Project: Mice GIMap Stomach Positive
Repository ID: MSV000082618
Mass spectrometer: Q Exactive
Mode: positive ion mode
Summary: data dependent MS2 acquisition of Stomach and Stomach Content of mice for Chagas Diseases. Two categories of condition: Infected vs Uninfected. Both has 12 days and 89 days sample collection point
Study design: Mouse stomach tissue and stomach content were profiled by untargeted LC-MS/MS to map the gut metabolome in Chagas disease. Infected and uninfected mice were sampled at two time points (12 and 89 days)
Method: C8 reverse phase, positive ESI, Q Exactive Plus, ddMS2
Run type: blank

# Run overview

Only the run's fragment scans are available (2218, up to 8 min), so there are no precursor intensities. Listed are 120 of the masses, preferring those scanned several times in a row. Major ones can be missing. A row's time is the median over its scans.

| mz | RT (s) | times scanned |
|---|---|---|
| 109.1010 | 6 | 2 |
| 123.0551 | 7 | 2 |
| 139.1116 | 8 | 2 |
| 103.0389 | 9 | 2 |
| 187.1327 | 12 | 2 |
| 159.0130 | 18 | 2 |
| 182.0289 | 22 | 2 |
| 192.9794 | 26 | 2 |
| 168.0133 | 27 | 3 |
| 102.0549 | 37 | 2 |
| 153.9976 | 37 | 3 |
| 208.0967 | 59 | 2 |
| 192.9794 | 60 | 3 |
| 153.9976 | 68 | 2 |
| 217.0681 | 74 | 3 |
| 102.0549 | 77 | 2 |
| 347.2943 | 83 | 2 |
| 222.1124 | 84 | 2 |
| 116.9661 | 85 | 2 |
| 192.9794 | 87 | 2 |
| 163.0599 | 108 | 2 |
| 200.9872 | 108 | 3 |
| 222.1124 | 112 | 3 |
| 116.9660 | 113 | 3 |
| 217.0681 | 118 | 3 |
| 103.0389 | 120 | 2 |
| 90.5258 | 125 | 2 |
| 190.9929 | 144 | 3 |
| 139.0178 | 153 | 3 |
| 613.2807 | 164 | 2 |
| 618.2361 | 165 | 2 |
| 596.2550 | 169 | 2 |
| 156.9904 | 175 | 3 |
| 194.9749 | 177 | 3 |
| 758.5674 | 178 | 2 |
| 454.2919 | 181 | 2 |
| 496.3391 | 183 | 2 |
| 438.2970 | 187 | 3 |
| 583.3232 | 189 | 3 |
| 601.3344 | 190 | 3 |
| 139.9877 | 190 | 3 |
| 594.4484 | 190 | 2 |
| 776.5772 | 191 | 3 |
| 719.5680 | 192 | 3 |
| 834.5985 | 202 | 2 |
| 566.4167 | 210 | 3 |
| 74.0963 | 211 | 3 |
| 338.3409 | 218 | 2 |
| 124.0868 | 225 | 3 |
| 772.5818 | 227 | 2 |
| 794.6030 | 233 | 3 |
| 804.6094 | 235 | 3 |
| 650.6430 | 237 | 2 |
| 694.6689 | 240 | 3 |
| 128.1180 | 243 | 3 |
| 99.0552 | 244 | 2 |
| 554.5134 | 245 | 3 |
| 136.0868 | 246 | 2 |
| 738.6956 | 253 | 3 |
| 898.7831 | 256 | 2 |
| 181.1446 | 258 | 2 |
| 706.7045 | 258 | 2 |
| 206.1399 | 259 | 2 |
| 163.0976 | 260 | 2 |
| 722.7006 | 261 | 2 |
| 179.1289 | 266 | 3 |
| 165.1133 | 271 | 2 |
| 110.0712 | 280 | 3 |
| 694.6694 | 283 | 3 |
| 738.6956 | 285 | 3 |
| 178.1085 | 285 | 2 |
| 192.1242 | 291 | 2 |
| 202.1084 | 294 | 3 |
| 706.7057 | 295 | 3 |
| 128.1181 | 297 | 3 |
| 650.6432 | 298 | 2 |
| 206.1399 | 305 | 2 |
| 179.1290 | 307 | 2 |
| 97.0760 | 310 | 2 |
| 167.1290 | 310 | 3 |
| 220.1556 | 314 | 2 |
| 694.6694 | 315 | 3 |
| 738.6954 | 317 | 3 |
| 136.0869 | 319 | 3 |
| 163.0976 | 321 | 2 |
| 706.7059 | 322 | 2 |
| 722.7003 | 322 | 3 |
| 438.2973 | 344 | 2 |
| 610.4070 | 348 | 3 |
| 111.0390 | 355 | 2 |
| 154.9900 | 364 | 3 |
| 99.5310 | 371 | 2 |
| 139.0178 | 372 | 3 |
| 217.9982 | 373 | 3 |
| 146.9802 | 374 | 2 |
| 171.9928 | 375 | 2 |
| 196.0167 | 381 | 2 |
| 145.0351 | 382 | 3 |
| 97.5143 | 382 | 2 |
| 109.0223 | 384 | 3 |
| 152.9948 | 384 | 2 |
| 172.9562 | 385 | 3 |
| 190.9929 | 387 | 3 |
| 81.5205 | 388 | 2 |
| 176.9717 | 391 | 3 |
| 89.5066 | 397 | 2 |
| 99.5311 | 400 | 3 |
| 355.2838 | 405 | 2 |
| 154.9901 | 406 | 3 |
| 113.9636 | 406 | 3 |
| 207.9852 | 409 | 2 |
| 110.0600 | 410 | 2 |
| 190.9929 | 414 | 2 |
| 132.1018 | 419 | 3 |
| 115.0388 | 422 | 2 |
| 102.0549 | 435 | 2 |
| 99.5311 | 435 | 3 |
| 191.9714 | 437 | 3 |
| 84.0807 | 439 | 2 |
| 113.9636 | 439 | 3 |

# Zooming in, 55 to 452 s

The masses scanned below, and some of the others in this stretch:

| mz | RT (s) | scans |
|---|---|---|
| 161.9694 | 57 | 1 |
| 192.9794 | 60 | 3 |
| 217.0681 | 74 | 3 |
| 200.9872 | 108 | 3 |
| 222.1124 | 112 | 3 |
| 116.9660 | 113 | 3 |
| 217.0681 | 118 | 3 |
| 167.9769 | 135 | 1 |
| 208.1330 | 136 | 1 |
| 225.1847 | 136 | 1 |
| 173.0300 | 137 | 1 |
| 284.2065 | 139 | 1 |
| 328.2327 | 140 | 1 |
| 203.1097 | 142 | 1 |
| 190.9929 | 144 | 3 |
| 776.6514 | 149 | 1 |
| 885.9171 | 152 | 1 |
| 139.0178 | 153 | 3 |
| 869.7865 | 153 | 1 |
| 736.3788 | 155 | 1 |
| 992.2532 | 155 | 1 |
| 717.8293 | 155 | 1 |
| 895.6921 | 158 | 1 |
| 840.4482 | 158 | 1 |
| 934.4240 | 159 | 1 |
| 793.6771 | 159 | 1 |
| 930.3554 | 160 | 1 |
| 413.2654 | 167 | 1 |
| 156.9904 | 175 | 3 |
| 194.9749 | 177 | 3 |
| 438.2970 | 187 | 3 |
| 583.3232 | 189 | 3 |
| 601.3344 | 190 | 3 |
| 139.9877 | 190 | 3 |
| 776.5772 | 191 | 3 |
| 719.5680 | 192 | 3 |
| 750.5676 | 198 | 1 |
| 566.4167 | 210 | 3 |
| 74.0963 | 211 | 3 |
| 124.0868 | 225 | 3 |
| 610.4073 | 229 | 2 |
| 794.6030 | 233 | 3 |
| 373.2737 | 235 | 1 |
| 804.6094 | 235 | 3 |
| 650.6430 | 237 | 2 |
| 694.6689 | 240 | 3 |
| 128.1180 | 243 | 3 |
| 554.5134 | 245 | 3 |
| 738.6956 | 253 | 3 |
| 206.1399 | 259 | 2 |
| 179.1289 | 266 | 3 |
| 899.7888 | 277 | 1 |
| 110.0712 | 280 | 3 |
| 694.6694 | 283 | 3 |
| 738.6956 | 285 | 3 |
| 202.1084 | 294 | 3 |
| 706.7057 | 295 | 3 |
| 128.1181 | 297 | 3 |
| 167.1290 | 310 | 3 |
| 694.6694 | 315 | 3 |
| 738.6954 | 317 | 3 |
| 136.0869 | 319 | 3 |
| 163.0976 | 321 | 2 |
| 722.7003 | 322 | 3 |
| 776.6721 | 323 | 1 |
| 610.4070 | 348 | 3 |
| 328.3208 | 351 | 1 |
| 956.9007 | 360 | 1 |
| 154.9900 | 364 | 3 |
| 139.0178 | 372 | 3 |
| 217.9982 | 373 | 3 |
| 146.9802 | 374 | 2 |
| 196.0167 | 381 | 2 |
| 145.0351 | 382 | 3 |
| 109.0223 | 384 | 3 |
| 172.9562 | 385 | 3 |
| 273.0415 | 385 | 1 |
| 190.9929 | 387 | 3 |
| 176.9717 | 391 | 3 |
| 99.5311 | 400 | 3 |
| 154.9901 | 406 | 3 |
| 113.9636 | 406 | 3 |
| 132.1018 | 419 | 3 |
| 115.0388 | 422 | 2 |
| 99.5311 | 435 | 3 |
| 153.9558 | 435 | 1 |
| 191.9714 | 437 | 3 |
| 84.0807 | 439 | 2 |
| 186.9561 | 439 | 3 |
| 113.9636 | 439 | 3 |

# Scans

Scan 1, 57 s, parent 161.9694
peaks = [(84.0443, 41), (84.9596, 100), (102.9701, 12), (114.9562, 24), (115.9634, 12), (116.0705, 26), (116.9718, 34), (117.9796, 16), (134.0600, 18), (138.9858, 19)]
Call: Losses from the precursor: CO2 to 117.9796, CH2O2 to 115.9634.

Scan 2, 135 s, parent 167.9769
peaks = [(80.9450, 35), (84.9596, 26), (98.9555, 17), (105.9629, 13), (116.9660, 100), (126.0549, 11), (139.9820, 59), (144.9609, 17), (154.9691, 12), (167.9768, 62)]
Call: Losses from the precursor: CO to 139.9820.

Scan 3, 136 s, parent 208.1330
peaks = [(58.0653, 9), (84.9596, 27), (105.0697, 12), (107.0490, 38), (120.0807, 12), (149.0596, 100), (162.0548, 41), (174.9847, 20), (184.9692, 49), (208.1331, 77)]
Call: Best ion formula, uncertain: C12H18NO2+. Another ion of the same compound would help confirm this. Confidence 0.83.
Fragment ions:
58.0653 C3H8N+ (loss of C9H10O2)
105.0697 C8H9+ (loss of C4H9NO2)
107.0490 C7H7O+ (loss of C5H11NO)
120.0807 C8H10N+ (loss of C4H8O2)
149.0596 C9H9O2+ (loss of C3H9N)
208.1331 C12H18NO2+ (precursor)

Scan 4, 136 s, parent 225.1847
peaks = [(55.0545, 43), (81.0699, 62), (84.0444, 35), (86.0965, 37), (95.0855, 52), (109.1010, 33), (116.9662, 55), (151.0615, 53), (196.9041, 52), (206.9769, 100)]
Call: By mass alone: 109.1010 C8H13+, 95.0855 C7H11+, 81.0699 C6H9+, 55.0545 C4H7+.

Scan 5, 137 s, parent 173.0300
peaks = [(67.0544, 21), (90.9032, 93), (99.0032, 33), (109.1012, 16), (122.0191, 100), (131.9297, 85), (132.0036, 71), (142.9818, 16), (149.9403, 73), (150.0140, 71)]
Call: No confident match or formula.

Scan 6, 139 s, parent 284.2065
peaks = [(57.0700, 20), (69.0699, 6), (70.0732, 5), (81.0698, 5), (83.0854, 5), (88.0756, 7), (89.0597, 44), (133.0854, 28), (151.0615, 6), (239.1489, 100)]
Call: Ion C12H30NO6+, likely [M+NH4]+ of C12H26O6; structure open. Confidence 0.81.
Candidates for C12H26O6 [M+NH4]+, with the chance of each:
3,6,9,12,15-Pentaoxaheptadecan-1-ol, CCOCCOCCOCCOCCOCCO 0.10
not listed 0.90
Fragment ions:
57.0700 C4H9+
69.0699 C5H9+
81.0698 C6H9+
83.0854 C6H11+
89.0597 C4H9O2+
133.0854 C6H13O3+
239.1489 C10H23O6+ (loss of C2H7N)

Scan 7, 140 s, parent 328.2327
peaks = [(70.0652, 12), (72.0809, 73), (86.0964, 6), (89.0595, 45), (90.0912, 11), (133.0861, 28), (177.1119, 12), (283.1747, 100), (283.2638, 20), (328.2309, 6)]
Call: Best ion formula, uncertain: C14H34NO7+. Confidence 0.66.
Fragment ions:
89.0595 C4H9O2+
133.0861 C6H13O3+
177.1119 C8H17O4+
283.1747 C12H27O7+ (loss of C2H7N)
328.2309 C14H34NO7+ (precursor)

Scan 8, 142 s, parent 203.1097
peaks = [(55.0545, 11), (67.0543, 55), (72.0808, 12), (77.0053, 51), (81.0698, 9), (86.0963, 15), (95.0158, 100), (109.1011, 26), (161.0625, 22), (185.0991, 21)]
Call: Losses from the precursor: H2O to 185.0991, C3H6 to 161.0625. By mass alone: 109.1011 C8H13+, 81.0698 C6H9+, 67.0543 C5H7+, 55.0545 C4H7+.

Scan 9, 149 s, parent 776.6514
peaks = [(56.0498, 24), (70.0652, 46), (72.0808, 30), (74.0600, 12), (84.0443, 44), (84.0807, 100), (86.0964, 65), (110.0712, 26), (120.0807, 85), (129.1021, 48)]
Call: By mass alone: 129.1021 C6H13N2O+, 120.0807 C8H10N+, 110.0712 C5H8N3+, 86.0964 C5H12N+, 84.0807 C5H10N+, 84.0443 C4H6NO+, 74.0600 C3H8NO+, 72.0808 C4H10N+, 70.0652 C4H8N+, 56.0498 C3H6N+. Possible markers: 120.0807 (phenylalanine immonium), 110.0712 (histidine immonium), 86.0964 (leucine or isoleucine immonium).

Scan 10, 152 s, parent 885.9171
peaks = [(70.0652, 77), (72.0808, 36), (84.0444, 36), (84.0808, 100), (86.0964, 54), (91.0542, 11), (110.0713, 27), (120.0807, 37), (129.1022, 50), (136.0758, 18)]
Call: By mass alone: 136.0758 C8H10NO+, 129.1022 C6H13N2O+, 120.0807 C8H10N+, 110.0713 C5H8N3+, 91.0542 C7H7+, 86.0964 C5H12N+, 84.0808 C5H10N+, 84.0444 C4H6NO+, 72.0808 C4H10N+, 70.0652 C4H8N+. Possible markers: 136.0758 (tyrosine immonium), 120.0807 (phenylalanine immonium), 110.0713 (histidine immonium).

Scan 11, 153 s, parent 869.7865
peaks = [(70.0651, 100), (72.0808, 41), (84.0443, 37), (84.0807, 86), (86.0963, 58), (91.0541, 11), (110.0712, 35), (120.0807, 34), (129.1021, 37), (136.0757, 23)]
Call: By mass alone: 136.0757 C8H10NO+, 129.1021 C6H13N2O+, 120.0807 C8H10N+, 110.0712 C5H8N3+, 91.0541 C7H7+, 86.0963 C5H12N+, 84.0807 C5H10N+, 84.0443 C4H6NO+, 72.0808 C4H10N+, 70.0651 C4H8N+. Possible markers: 136.0757 (tyrosine immonium), 120.0807 (phenylalanine immonium), 110.0712 (histidine immonium).

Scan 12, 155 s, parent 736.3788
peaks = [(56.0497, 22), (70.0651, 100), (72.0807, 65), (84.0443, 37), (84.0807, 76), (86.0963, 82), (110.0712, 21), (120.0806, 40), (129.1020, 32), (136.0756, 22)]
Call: By mass alone: 136.0756 C8H10NO+, 129.1020 C6H13N2O+, 120.0806 C8H10N+, 110.0712 C5H8N3+, 86.0963 C5H12N+, 84.0807 C5H10N+, 84.0443 C4H6NO+, 72.0807 C4H10N+, 70.0651 C4H8N+, 56.0497 C3H6N+. Possible markers: 136.0756 (tyrosine immonium), 120.0806 (phenylalanine immonium), 110.0712 (histidine immonium). Ranked ion formulas (unconfirmed): C40H54N3O10+, score 0.10.

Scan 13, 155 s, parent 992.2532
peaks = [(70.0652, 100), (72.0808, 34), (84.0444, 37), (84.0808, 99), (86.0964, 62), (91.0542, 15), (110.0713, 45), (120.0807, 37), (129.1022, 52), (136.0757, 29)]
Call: By mass alone: 136.0757 C8H10NO+, 129.1022 C6H13N2O+, 120.0807 C8H10N+, 110.0713 C5H8N3+, 91.0542 C7H7+, 86.0964 C5H12N+, 84.0808 C5H10N+, 84.0444 C4H6NO+, 72.0808 C4H10N+, 70.0652 C4H8N+. Possible markers: 136.0757 (tyrosine immonium), 120.0807 (phenylalanine immonium), 110.0713 (histidine immonium).

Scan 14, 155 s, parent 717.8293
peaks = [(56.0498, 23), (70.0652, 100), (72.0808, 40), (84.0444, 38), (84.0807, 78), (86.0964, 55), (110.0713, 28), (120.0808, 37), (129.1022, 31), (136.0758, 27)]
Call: By mass alone: 136.0758 C8H10NO+, 129.1022 C6H13N2O+, 120.0808 C8H10N+, 110.0713 C5H8N3+, 86.0964 C5H12N+, 84.0807 C5H10N+, 84.0444 C4H6NO+, 72.0808 C4H10N+, 70.0652 C4H8N+, 56.0498 C3H6N+. Possible markers: 136.0758 (tyrosine immonium), 120.0808 (phenylalanine immonium), 110.0713 (histidine immonium).

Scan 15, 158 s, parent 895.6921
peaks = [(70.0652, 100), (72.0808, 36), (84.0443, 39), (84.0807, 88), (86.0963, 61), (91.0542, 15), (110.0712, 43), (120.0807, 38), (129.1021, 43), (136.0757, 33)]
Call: By mass alone: 136.0757 C8H10NO+, 129.1021 C6H13N2O+, 120.0807 C8H10N+, 110.0712 C5H8N3+, 91.0542 C7H7+, 86.0963 C5H12N+, 84.0807 C5H10N+, 84.0443 C4H6NO+, 72.0808 C4H10N+, 70.0652 C4H8N+. Possible markers: 136.0757 (tyrosine immonium), 120.0807 (phenylalanine immonium), 110.0712 (histidine immonium).

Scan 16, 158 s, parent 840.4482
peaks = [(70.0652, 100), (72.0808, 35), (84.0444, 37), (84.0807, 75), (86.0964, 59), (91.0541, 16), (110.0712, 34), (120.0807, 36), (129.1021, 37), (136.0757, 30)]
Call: By mass alone: 136.0757 C8H10NO+, 129.1021 C6H13N2O+, 120.0807 C8H10N+, 110.0712 C5H8N3+, 91.0541 C7H7+, 86.0964 C5H12N+, 84.0807 C5H10N+, 84.0444 C4H6NO+, 72.0808 C4H10N+, 70.0652 C4H8N+. Possible markers: 136.0757 (tyrosine immonium), 120.0807 (phenylalanine immonium), 110.0712 (histidine immonium).

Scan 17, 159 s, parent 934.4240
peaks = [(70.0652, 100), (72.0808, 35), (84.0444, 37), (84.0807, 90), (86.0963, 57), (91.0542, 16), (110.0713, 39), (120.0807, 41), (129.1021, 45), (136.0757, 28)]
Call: By mass alone: 136.0757 C8H10NO+, 129.1021 C6H13N2O+, 120.0807 C8H10N+, 110.0713 C5H8N3+, 91.0542 C7H7+, 86.0963 C5H12N+, 84.0807 C5H10N+, 84.0444 C4H6NO+, 72.0808 C4H10N+, 70.0652 C4H8N+. Possible markers: 136.0757 (tyrosine immonium), 120.0807 (phenylalanine immonium), 110.0713 (histidine immonium).

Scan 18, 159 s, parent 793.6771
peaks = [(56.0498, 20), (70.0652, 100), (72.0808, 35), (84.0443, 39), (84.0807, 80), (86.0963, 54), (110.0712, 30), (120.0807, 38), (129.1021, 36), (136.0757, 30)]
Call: By mass alone: 136.0757 C8H10NO+, 129.1021 C6H13N2O+, 120.0807 C8H10N+, 110.0712 C5H8N3+, 86.0963 C5H12N+, 84.0807 C5H10N+, 84.0443 C4H6NO+, 72.0808 C4H10N+, 70.0652 C4H8N+, 56.0498 C3H6N+. Possible markers: 136.0757 (tyrosine immonium), 120.0807 (phenylalanine immonium), 110.0712 (histidine immonium).

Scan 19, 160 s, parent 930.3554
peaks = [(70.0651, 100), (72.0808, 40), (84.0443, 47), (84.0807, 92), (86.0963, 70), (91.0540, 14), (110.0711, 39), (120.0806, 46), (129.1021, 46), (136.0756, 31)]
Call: By mass alone: 136.0756 C8H10NO+, 129.1021 C6H13N2O+, 120.0806 C8H10N+, 110.0711 C5H8N3+, 91.0540 C7H7+, 86.0963 C5H12N+, 84.0807 C5H10N+, 84.0443 C4H6NO+, 72.0808 C4H10N+, 70.0651 C4H8N+. Possible markers: 136.0756 (tyrosine immonium), 120.0806 (phenylalanine immonium), 110.0711 (histidine immonium).

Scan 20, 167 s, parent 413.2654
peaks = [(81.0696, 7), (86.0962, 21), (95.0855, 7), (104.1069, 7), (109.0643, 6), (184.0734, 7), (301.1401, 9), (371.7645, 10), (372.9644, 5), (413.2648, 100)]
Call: By mass alone: 104.1069 C5H14NO+, 95.0855 C7H11+, 86.0962 C5H12N+, 81.0696 C6H9+. Possible markers: 104.1069 (choline).

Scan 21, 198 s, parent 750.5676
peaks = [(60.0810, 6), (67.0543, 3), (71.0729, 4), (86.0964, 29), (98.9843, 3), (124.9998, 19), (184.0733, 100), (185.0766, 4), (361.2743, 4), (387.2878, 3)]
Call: Ion formula C40H81NO9P+; adduct and structure open. Confidence 1.00. Class: Glycerophospholipids.
Fragment ions:
60.0810 C3H10N+
86.0964 C5H12N+
124.9998 C2H6O4P+
184.0733 C5H15NO4P+
361.2743 C23H37O3+

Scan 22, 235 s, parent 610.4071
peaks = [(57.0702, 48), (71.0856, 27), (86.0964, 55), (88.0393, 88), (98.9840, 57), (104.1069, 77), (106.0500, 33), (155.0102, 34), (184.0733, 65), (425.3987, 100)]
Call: Likely the lipid LPS 24:0 (C30H60NO9P, [M+H]+). Confidence 0.90.
Fragment ions:
57.0702 C4H9+
71.0856 C5H11+
86.0964 C5H12N+
88.0393 C3H6NO2+
98.9840 H4O4P+
104.1069 C5H14NO+
106.0500 C3H8NO3+
155.0102 C3H8O5P+
184.0733 C5H15NO4P+
425.3987 C27H53O3+ (loss of C3H8NO6P)

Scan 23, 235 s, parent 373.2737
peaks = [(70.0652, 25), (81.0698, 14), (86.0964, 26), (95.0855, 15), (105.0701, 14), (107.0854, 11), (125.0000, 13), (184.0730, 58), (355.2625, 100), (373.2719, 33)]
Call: Losses from the precursor: H2O to 355.2625. By mass alone: 107.0854 C8H11+, 105.0701 C8H9+, 95.0855 C7H11+, 86.0964 C5H12N+, 81.0698 C6H9+, 70.0652 C4H8N+. Possible markers: 70.0652 (proline immonium).

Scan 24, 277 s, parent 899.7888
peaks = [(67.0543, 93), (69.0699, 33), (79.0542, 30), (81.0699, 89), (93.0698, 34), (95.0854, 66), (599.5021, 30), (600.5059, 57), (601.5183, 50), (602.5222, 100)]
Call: Ion formula C57H104NO6+; adduct and structure open. Confidence 0.98. Class: Glycerolipids. What was isolated is the M+1 isotope of that ion.

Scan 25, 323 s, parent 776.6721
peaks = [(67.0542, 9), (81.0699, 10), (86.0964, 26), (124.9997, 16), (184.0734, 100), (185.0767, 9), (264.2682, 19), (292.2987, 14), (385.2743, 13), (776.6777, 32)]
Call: By mass alone: 86.0964 C5H12N+, 81.0699 C6H9+, 67.0542 C5H7+.

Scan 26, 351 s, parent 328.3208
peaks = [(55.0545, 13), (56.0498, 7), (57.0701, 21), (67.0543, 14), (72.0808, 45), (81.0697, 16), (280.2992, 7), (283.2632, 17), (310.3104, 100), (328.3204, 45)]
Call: Best ion formula, uncertain: C20H42NO2+. This spectrum alone may not be enough to confirm it. Confidence 0.75.
Candidates for C20H41NO2 [M+H]+, with the chance of each:
1-(dimethylamino)ethyl hexadecanoate, CCCCCCCCCCCCCCCC(=O)OC(C)N(C)C 0.12
2-(dimethylamino)ethyl hexadecanoate, CCCCCCCCCCCCCCCC(=O)OCCN(C)C 0.09
not listed 0.79
Fragment ions:
55.0545 C4H7+
56.0498 C3H6N+
57.0701 C4H9+
67.0543 C5H7+
72.0808 C4H10N+
81.0697 C6H9+
280.2992 C19H38N+ (loss of CH4O2)
283.2632 C18H35O2+ (loss of C2H7N)
310.3104 C20H40NO+ (loss of H2O)
328.3204 C20H42NO2+ (precursor)

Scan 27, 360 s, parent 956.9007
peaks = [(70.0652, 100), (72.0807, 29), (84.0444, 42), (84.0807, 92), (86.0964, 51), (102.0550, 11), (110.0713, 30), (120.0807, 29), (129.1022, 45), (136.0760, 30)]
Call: By mass alone: 136.0760 C8H10NO+, 129.1022 C6H13N2O+, 120.0807 C8H10N+, 110.0713 C5H8N3+, 102.0550 C4H8NO2+, 86.0964 C5H12N+, 84.0807 C5H10N+, 84.0444 C4H6NO+, 72.0807 C4H10N+, 70.0652 C4H8N+. Possible markers: 136.0760 (tyrosine immonium), 120.0807 (phenylalanine immonium), 110.0713 (histidine immonium).

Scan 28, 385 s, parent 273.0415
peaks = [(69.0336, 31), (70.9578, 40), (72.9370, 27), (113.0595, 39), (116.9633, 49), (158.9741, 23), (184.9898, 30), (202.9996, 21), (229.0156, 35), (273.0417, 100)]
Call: Probably not a sample metabolite as such: iron adduct ion, FeC10H17O5+. Confidence 0.85.

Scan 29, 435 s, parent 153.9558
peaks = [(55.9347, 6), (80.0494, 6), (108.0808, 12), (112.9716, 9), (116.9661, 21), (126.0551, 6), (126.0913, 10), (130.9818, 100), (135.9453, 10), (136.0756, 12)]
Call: No confident match or formula.

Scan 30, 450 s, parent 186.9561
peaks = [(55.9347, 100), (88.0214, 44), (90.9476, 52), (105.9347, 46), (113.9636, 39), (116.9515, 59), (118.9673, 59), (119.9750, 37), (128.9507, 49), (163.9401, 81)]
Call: Likely inorganic or metal-containing ion. Confidence 0.80.

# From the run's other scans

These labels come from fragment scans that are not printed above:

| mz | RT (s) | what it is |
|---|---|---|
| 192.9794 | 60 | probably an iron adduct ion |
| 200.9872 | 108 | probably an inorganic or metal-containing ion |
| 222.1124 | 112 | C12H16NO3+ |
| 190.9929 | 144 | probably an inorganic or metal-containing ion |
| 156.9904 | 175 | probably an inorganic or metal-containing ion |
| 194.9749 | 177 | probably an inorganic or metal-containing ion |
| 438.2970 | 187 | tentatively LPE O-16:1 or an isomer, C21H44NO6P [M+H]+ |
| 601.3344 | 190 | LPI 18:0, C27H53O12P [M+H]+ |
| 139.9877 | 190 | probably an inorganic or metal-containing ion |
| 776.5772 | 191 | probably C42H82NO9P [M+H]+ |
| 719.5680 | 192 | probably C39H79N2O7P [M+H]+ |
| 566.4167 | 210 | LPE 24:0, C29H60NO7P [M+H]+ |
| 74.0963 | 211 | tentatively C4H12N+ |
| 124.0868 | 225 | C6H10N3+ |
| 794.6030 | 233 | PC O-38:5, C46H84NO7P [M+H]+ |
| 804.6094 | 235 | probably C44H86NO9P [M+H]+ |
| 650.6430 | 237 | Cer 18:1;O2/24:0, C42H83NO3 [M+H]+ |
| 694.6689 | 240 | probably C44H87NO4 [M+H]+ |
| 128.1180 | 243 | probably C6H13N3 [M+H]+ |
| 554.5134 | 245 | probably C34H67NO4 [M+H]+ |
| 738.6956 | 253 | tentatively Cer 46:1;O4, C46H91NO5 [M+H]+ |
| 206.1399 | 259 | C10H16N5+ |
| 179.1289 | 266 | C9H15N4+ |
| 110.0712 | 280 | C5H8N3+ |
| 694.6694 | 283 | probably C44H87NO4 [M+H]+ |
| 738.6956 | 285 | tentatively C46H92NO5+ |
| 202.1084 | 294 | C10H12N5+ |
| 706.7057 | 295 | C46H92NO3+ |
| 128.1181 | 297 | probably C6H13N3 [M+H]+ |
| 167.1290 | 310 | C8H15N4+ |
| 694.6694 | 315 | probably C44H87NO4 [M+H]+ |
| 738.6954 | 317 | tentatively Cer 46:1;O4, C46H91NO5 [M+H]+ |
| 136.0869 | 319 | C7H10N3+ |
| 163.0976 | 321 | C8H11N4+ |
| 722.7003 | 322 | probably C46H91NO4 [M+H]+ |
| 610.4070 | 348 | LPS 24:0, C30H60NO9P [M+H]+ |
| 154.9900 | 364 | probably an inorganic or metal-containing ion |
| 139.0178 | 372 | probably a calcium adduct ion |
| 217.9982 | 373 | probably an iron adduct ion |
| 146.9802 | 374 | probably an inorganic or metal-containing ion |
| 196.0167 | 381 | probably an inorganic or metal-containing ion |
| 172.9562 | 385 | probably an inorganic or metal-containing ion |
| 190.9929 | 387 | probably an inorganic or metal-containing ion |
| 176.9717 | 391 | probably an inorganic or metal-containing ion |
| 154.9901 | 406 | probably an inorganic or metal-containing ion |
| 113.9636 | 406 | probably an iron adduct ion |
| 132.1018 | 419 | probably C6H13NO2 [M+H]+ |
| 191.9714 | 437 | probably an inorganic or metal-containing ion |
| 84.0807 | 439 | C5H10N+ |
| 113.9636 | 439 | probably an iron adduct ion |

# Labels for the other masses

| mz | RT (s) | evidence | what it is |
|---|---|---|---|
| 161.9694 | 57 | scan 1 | unknown |
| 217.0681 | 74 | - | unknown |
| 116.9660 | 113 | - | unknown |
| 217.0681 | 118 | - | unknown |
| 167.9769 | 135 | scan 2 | unknown |
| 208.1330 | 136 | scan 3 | tentatively C12H18NO2+ |
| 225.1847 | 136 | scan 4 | unknown |
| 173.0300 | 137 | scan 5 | unknown |
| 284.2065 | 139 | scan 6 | probably C12H26O6 [M+NH4]+ |
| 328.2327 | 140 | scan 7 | tentatively C14H34NO7+ |
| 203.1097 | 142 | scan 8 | unknown |
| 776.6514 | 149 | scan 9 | unknown |
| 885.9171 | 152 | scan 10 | unknown |
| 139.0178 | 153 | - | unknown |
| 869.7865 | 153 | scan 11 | unknown |
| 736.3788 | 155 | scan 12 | unknown |
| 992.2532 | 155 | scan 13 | unknown |
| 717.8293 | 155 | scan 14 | unknown |
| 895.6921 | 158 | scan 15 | unknown |
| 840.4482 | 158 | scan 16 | unknown |
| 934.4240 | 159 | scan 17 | unknown |
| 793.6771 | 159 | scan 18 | unknown |
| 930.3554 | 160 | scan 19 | unknown |
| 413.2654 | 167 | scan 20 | unknown |
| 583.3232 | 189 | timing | probably [M+H-H2O]+ of the molecule that gives 601.3344 (LPI 18:0) |
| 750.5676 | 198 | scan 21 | C40H81NO9P+ |
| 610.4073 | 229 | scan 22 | likely LPS 24:0, C30H60NO9P [M+H]+ |
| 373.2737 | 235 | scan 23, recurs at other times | unknown (perhaps background, or a peak's tail) |
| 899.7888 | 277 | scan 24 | perhaps an isotope peak of C57H104NO6+ |
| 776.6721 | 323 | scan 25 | unknown |
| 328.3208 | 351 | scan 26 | tentatively C20H42NO2+ |
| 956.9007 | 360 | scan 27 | unknown |
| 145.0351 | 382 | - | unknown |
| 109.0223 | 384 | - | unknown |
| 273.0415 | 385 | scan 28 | probably an iron adduct ion |
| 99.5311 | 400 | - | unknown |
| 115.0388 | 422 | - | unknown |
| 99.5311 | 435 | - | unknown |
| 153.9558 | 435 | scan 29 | unknown |
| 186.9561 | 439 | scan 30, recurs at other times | probably an inorganic or metal-containing ion (perhaps background, or a peak's tail) |

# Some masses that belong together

- At 190 s, 2 masses probably come from one molecule, LPI 18:0 (C27H53O12P): 601.3344 [M+H]+ and 583.3232 [M+H-H2O]+.